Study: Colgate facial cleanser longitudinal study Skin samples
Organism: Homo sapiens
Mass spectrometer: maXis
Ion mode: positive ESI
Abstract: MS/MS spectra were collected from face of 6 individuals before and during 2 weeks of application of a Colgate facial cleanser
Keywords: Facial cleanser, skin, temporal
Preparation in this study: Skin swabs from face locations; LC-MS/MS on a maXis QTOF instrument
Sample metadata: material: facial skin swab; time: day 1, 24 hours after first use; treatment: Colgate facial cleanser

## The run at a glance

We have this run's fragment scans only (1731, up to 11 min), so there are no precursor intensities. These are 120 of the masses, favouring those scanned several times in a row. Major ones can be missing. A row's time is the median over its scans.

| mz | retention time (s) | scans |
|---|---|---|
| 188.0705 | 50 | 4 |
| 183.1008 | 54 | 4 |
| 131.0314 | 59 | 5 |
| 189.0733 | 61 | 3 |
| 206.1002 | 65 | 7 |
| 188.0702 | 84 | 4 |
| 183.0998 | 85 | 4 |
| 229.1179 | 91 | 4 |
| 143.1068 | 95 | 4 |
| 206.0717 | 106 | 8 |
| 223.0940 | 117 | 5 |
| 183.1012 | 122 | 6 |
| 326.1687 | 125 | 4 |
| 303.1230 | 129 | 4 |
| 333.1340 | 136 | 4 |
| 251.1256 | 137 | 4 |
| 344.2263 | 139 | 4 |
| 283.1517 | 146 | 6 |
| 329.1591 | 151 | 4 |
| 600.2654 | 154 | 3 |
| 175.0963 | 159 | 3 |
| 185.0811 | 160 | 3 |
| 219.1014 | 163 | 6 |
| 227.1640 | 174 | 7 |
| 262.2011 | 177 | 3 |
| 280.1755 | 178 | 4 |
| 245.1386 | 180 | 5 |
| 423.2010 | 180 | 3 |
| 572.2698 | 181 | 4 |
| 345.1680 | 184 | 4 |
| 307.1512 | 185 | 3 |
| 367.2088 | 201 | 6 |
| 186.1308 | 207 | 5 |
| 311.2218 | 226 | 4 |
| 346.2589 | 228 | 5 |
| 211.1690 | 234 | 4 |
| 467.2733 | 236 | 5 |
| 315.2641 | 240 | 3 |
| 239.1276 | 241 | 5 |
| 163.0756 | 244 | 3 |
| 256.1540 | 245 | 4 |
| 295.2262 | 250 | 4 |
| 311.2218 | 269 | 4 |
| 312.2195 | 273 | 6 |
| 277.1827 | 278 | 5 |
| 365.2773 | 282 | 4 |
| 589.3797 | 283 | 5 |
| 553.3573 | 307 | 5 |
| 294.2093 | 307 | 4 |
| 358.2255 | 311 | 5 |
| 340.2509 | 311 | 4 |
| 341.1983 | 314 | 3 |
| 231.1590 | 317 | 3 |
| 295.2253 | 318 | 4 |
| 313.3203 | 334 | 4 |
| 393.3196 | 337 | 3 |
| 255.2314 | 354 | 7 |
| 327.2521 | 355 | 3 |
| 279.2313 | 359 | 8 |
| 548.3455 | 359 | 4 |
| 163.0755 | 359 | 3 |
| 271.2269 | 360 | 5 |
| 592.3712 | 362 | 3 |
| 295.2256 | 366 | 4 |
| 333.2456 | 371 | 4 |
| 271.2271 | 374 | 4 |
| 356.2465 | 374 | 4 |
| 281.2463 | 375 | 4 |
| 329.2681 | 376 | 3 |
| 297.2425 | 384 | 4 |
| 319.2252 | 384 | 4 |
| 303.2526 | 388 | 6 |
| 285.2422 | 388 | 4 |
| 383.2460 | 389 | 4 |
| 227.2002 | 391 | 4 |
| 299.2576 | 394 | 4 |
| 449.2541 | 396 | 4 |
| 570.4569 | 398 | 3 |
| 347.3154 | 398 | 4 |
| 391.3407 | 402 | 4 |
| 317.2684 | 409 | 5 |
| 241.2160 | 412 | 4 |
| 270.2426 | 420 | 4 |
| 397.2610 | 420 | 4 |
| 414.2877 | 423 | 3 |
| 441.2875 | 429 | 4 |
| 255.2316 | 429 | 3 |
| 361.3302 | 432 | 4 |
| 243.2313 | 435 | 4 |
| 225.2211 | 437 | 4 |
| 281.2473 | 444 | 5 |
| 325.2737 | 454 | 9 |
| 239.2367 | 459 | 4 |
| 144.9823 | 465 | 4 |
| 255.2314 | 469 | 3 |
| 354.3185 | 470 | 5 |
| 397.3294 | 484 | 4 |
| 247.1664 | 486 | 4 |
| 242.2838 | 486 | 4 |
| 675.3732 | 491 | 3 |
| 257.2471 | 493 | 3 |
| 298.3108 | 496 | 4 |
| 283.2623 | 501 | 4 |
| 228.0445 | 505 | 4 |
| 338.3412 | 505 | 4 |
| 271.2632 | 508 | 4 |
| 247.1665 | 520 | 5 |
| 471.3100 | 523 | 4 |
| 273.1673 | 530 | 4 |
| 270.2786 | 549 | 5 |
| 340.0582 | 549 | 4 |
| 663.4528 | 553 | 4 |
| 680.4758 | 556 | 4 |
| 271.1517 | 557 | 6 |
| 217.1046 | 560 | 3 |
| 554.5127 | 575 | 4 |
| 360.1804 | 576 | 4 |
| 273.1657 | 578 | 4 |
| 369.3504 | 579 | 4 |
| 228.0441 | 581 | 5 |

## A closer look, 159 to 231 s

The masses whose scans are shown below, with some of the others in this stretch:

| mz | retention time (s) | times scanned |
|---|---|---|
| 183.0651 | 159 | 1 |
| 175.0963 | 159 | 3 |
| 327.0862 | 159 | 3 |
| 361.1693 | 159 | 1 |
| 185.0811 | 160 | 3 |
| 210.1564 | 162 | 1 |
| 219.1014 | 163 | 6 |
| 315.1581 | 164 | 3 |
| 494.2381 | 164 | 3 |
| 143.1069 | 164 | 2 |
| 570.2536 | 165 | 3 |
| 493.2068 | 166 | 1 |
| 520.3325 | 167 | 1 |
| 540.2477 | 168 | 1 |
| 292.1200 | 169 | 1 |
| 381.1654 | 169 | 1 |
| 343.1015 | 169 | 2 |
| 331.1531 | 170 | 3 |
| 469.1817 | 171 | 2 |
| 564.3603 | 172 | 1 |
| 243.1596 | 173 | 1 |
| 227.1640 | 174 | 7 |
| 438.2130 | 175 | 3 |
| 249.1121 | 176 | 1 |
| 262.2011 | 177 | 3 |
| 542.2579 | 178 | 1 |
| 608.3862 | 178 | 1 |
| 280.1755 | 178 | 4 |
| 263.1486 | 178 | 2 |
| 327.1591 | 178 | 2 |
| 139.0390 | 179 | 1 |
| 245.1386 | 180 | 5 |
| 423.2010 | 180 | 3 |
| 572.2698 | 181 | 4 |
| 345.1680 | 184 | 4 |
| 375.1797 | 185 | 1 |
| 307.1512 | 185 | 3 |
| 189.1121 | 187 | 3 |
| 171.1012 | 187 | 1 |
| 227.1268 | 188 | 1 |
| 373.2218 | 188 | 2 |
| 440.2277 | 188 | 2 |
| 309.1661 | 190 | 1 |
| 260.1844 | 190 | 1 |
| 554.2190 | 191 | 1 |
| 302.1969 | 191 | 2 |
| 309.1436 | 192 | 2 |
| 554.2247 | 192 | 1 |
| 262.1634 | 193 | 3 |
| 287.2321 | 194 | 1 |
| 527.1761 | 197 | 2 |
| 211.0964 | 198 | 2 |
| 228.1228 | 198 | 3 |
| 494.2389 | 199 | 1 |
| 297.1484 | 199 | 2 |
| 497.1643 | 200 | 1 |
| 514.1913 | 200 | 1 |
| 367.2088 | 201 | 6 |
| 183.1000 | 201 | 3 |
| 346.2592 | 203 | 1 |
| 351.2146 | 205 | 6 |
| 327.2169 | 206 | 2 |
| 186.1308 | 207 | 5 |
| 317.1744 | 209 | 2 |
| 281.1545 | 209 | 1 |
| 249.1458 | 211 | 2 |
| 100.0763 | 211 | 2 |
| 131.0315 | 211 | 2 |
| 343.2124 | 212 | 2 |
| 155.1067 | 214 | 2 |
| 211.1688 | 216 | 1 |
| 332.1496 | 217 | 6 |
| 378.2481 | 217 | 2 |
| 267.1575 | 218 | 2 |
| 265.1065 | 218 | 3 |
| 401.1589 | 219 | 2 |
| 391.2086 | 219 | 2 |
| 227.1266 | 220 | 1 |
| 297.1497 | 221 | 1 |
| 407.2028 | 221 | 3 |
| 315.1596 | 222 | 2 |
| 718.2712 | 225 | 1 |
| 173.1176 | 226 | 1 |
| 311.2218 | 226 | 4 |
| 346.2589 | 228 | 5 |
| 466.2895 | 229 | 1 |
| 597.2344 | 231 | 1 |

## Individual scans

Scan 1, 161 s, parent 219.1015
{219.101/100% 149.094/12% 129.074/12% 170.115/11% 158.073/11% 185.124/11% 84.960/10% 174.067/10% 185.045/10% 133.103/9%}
Best ion formula, uncertain: C13H15O3+. Possibly formed in the source.

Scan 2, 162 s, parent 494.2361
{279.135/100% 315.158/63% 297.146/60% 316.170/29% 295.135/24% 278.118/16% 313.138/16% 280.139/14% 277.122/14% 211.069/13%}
Best ion formula, uncertain: C25H36NO9+. (p = 0.58)

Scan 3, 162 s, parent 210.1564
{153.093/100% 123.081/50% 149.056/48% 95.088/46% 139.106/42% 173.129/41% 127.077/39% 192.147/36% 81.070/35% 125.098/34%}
Best ion formula, uncertain: C13H21O2+. What was isolated is the M+1 isotope of that ion.

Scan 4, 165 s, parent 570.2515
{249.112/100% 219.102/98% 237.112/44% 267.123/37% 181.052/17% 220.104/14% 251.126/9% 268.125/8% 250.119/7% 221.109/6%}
Tentatively COc1cc(C2c3c(cc(OC)c(O)c3OC)CC(CO)C2COC2OC(CO)C(O)C2O)cc(OC)c1O or a related isomer (C27H36O12, [M+NH4]+). (p = 0.51) Likely class: Lignan glycosides.

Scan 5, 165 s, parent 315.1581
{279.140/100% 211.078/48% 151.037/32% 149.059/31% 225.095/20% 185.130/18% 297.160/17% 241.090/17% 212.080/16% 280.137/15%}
Ion C19H23O4+, likely [M+H]+ of C19H22O4; structure open. Some main peaks are unassigned, so the spectrum may be mixed.

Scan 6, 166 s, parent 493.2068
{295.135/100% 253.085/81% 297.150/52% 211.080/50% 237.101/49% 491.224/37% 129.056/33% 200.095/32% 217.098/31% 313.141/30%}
Best ion formula, uncertain: C25H33O10+. This scan alone may not settle the call.

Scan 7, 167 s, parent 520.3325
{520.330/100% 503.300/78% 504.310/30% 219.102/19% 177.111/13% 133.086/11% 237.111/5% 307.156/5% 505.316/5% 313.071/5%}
The ion is C22H50NO12+. This scan alone may not settle the call.

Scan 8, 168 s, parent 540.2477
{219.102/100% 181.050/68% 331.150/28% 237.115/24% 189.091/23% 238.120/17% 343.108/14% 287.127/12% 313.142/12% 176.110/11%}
Best ion formula, uncertain: C26H38NO11+. This scan alone may not settle the call. (p = 0.61)

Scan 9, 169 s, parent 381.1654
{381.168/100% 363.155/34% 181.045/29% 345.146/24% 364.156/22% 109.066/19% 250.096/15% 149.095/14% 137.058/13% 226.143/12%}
Mass differences fit H2O to 363.155, 2 H2O to 345.146.

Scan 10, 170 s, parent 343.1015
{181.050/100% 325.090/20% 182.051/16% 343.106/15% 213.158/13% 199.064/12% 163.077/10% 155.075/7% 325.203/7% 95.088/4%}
Best ion formula, uncertain: C15H19O9+. (p = 0.84)

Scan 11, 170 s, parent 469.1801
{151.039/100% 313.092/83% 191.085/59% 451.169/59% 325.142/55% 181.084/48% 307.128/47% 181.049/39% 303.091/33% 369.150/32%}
Tentative formulas, best first: C22H33N2O5S2+ 0.10. Mass differences fit H2O to 451.169, C6H10O5 to 307.128.

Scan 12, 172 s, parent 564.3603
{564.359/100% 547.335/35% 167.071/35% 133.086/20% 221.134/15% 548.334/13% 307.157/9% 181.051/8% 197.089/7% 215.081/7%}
The ion is C24H54NO13+. (p = 0.97) Likely class: Organooxygen compounds. This scan alone may not settle the call.

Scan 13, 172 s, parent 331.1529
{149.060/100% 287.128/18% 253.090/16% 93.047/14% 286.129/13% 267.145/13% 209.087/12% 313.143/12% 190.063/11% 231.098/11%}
Ion C19H23O5+, likely [M+H]+ of C19H22O5; structure open. This scan alone may not settle the call. (p = 0.74)

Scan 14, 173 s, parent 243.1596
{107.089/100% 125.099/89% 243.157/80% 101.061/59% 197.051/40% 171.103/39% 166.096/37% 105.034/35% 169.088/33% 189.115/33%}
Best ion formula, uncertain: C13H23O4+. This scan alone may not settle the call. Some main peaks are unassigned, so the spectrum may be mixed.

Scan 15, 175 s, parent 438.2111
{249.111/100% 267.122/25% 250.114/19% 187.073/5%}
Likely Lyoniresinol, COc1cc(C2c3c(cc(OC)c(O)c3OC)CC(CO)C2CO)cc(OC)c1O (C22H28O8, [M+NH4]+). (p = 0.77).
Candidates for C22H28O8 [M+NH4]+, with the chance of each:
Lyoniresinol, COc1cc(C2c3c(cc(OC)c(O)c3OC)CC(CO)C2CO)cc(OC)c1O (0.77)
COc1cc(C2c3c(cc(OC)c(OC)c3O)CC(CO)C2CO)cc(OC)c1O (0.05)
other (0.18)

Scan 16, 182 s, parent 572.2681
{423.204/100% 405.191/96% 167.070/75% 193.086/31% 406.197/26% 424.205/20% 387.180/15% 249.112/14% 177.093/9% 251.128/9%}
The ion is C27H42NO12+. (p = 1.00) Likely class: Lignan glycosides.

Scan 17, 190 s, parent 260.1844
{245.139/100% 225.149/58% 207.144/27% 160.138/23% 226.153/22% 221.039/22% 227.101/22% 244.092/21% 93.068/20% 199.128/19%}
Best ion formula, uncertain: C13H26NO4+. The call may need more than this one scan. Some main peaks are unassigned, so the spectrum may be mixed.

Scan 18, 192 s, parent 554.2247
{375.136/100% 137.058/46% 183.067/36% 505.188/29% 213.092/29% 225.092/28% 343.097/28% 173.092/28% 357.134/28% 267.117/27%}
Best ion formula, uncertain: C26H36NO12+. This scan alone may not settle the call. (p = 0.79)

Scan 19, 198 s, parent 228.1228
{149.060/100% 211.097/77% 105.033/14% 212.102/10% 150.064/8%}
The ion is C11H18NO4+. (p = 1.00) Likely class: Benzene and substituted derivatives.

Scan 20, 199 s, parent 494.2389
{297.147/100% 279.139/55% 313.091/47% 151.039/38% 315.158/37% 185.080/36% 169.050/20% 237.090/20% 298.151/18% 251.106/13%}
Ion C25H36NO9+, likely [M+NH4]+ of C25H32O9; structure open. (p = 0.97)

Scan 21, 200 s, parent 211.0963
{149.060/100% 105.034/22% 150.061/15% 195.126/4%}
Likely 2-(2-Hydroxyethoxy)ethyl benzoate, O=C(OCCOCCO)c1ccccc1 (C11H14O4, [M+H]+). (p = 0.76). Likely class: Benzene and substituted derivatives. This scan alone may not settle the call.
Candidates for C11H14O4 [M+H]+, with the chance of each:
2-(2-Hydroxyethoxy)ethyl benzoate, O=C(OCCOCCO)c1ccccc1 (0.76)
other (0.24)

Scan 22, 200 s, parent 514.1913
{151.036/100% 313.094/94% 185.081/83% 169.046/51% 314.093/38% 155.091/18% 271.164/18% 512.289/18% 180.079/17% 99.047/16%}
Best ion formula, uncertain: C23H32NO12+. This ion alone may not settle the call. Some main peaks are unassigned, so the spectrum may be mixed.

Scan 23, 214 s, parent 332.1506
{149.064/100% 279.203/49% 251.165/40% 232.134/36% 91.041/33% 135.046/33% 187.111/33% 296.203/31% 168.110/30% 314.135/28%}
Best ion formula, uncertain: C18H22NO5+. This scan alone may not settle the call. Some main peaks are unassigned, so the spectrum may be mixed.

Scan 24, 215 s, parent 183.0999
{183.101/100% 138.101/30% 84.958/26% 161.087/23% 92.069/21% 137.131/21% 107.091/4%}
Best ion formula, uncertain: C10H15O3+. This scan alone may not settle the call.

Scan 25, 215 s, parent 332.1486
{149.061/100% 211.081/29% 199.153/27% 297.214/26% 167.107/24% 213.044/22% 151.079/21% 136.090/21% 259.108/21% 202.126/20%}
Ion C18H22NO5+, likely [M+H]+ of C18H21NO5; structure open. Some main peaks are unassigned, so the spectrum may be mixed.

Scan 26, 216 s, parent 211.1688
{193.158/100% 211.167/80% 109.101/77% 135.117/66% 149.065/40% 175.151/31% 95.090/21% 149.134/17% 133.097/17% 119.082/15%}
Ion C13H23O2+, likely [M+H]+ of C13H22O2; structure open. This scan alone may not settle the call. (p = 0.89)

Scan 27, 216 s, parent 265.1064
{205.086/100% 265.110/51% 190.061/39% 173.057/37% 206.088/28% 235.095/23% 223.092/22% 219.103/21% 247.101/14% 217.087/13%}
Mass differences fit CH2O to 235.095, C2H4O2 to 205.086.

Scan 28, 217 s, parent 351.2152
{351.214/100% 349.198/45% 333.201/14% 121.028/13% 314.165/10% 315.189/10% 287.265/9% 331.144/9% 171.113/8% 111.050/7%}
Best ion formula, uncertain: C20H31O5+.

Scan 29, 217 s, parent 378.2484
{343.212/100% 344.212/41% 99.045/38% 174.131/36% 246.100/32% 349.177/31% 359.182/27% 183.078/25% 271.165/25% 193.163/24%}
Mass differences fit H2O + NH3 to 343.212. Low-mass fragments fit 99.045 C5H7O2+.

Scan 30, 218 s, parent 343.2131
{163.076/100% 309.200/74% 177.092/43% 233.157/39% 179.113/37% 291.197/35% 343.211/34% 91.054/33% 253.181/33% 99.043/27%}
Low-mass fragments fit 91.054 C7H7+.

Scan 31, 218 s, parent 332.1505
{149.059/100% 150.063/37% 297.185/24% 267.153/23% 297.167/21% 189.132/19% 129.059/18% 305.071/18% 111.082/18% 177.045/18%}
Best ion formula, uncertain: C18H22NO5+. This scan alone may not settle the call. Some main peaks are unassigned, so the spectrum may be mixed.

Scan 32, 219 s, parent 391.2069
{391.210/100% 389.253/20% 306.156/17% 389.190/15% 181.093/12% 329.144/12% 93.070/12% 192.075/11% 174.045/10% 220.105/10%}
Best ion formula, uncertain: C20H32NaO6+. This scan alone may not settle the call.

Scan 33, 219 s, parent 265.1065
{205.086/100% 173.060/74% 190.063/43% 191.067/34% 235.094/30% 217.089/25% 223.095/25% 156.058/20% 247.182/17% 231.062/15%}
The ion is C14H17O5+. (p = 0.99).
Candidates for C14H16O5 [M+H]+, with the chance of each:
COC(=O)C1=C(O)CCc2c1ccc(OC)c2OC (0.14)
2-(3,4-dimethoxyphenyl)-4-methoxy-2,3-dihydropyran-6-one, COC1=CC(=O)OC(c2ccc(OC)c(OC)c2)C1 (0.04)
other (0.82)

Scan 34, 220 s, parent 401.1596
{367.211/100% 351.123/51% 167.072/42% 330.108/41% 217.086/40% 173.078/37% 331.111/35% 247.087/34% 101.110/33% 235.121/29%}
The ion is C22H25O7+. This scan alone may not settle the call. Some main peaks are unassigned, so the spectrum may be mixed.

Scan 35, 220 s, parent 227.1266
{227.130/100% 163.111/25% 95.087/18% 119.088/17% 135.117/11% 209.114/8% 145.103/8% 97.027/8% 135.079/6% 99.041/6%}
Mass differences fit CH2O2 + H2O to 163.111. Low-mass fragments fit 135.117 C10H15+.

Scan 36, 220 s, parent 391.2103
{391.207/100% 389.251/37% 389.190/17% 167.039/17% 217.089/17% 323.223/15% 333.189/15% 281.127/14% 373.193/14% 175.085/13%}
Best ion formula, uncertain: C20H32NaO6+. This scan alone may not settle the call. Some main peaks are unassigned, so the spectrum may be mixed.

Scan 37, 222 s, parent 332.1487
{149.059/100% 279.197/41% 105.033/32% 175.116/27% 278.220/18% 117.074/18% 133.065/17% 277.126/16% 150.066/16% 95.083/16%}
Best ion formula, uncertain: C18H22NO5+. Some main peaks are unassigned, so the spectrum may be mixed.

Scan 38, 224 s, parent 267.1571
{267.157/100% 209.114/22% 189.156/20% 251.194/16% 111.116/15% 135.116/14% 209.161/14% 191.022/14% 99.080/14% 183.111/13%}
The ion is C15H23O4+. This scan alone may not settle the call.

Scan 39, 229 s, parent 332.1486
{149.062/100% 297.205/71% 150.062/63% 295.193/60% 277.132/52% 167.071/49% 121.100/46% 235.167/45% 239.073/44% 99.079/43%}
The ion is C18H22NO5+. This scan alone may not settle the call. Some main peaks are unassigned, so the spectrum may be mixed.

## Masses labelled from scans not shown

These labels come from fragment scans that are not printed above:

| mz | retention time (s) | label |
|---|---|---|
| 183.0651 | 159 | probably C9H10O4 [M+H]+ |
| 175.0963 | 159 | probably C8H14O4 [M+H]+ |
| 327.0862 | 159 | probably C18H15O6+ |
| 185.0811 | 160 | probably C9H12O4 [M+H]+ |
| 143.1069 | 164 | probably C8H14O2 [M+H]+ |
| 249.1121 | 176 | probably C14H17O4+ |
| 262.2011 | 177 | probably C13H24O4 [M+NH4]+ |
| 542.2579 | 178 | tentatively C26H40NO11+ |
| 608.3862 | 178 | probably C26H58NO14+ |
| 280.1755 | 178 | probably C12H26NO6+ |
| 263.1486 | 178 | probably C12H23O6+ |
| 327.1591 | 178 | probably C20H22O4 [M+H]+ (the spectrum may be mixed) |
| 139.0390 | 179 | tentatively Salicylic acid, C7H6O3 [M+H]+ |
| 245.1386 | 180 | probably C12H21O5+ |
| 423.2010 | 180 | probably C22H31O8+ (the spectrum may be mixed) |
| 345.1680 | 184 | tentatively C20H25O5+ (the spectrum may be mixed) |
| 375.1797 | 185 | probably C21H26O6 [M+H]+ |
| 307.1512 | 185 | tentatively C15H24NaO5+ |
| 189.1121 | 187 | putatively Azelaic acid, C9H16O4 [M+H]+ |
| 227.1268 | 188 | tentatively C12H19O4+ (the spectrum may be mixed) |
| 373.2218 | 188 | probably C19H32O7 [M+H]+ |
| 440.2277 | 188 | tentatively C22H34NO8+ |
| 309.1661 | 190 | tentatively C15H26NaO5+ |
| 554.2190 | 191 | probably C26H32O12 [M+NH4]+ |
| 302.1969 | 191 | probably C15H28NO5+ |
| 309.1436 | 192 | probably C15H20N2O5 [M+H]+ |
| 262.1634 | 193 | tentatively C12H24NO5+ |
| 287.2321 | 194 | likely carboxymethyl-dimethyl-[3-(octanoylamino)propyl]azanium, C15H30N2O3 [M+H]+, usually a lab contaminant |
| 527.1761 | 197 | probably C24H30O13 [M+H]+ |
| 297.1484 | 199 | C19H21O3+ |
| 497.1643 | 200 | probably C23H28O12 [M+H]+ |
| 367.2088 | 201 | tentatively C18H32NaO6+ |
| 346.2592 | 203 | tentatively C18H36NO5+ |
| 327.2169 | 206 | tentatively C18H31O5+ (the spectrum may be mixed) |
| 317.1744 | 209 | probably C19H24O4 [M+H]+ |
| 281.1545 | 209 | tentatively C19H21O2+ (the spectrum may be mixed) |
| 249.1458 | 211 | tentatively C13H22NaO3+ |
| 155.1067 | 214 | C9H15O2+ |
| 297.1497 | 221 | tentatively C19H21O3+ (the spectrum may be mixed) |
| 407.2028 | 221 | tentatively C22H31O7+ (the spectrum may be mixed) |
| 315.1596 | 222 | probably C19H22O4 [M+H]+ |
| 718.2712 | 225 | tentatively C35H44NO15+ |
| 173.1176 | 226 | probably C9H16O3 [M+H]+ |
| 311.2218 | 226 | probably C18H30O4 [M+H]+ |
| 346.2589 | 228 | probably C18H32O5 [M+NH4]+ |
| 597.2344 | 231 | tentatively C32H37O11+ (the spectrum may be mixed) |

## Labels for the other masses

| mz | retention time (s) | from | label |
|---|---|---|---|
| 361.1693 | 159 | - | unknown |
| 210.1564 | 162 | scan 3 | perhaps an isotope peak of C13H21O2+ |
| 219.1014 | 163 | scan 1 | tentatively C13H15O3+ |
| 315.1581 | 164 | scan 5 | probably C19H22O4 [M+H]+ (the spectrum may be mixed) |
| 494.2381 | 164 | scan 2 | tentatively C25H36NO9+ |
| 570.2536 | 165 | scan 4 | tentatively COc1cc(C2c3c(cc(OC)c(O)c3OC)CC(CO)C2COC2OC(CO)C(O)C2O)cc(OC)c1O or an isomer, C27H36O12 [M+NH4]+ |
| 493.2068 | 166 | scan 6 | tentatively C25H33O10+ |
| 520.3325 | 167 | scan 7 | probably C22H50NO12+ |
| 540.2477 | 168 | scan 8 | tentatively C26H38NO11+ |
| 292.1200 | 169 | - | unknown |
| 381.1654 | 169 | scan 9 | unknown |
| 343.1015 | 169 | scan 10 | tentatively C15H19O9+ |
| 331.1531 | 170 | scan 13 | probably C19H22O5 [M+H]+ |
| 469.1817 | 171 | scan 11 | unknown |
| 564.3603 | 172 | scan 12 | probably C24H54NO13+ |
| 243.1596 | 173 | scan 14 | tentatively C13H23O4+ (the spectrum may be mixed) |
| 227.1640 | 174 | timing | probably [M+H-H2O]+ of the molecule that gives 262.2011 (C13H24O4) |
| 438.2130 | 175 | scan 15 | likely Lyoniresinol, C22H28O8 [M+NH4]+ |
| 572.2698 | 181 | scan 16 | C27H42NO12+ |
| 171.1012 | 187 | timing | probably [M+H-H2O]+ of the molecule that gives 189.1121 (putatively Azelaic acid) |
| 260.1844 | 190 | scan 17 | tentatively C13H26NO4+ (the spectrum may be mixed) |
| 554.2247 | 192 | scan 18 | tentatively C26H36NO12+ |
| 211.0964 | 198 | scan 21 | likely 2-(2-Hydroxyethoxy)ethyl benzoate, C11H14O4 [M+H]+, usually a lab contaminant |
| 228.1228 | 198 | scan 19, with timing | probably [M+NH4]+ of the molecule that gives 211.0964 (likely 2-(2-Hydroxyethoxy)ethyl benzoate), usually a lab contaminant |
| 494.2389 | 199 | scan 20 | probably C25H32O9 [M+NH4]+ |
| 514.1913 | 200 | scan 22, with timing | probably [M+NH4]+ of the molecule that gives 497.1643 (C23H28O12) |
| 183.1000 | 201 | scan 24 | tentatively C10H15O3+ |
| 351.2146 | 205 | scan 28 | tentatively C20H31O5+ |
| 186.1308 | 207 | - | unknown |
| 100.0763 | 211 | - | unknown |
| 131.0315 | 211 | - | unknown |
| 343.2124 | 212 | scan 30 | unknown |
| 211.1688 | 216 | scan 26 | probably C13H22O2 [M+H]+ |
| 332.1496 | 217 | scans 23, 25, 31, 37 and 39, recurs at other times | probably C18H21NO5 [M+H]+ (the spectrum may be mixed) (perhaps background, or a peak's tail) |
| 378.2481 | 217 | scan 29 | unknown |
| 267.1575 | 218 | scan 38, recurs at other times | probably C15H23O4+ (perhaps background, or a peak's tail) |
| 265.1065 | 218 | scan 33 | C14H17O5+ |
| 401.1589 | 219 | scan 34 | probably C22H25O7+ (the spectrum may be mixed) |
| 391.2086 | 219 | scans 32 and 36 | tentatively C20H32NaO6+ |
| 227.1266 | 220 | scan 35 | unknown |
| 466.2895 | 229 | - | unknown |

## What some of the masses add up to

- At 177 s, 2 masses probably come from one molecule, C13H24O4: 262.2011 [M+NH4]+ and 227.1640 [M+H-H2O]+.
- At 187 s, 2 masses probably come from one molecule, putatively Azelaic acid (C9H16O4): 189.1121 [M+H]+ and 171.1012 [M+H-H2O]+.
- At 198 s, 2 masses probably come from one molecule, likely 2-(2-Hydroxyethoxy)ethyl benzoate (C11H14O4), usually a lab contaminant: 211.0964 [M+H]+ and 228.1228 [M+NH4]+.
- At 200 s, 2 masses probably come from one molecule, C23H28O12: 497.1643 [M+H]+ and 514.1913 [M+NH4]+.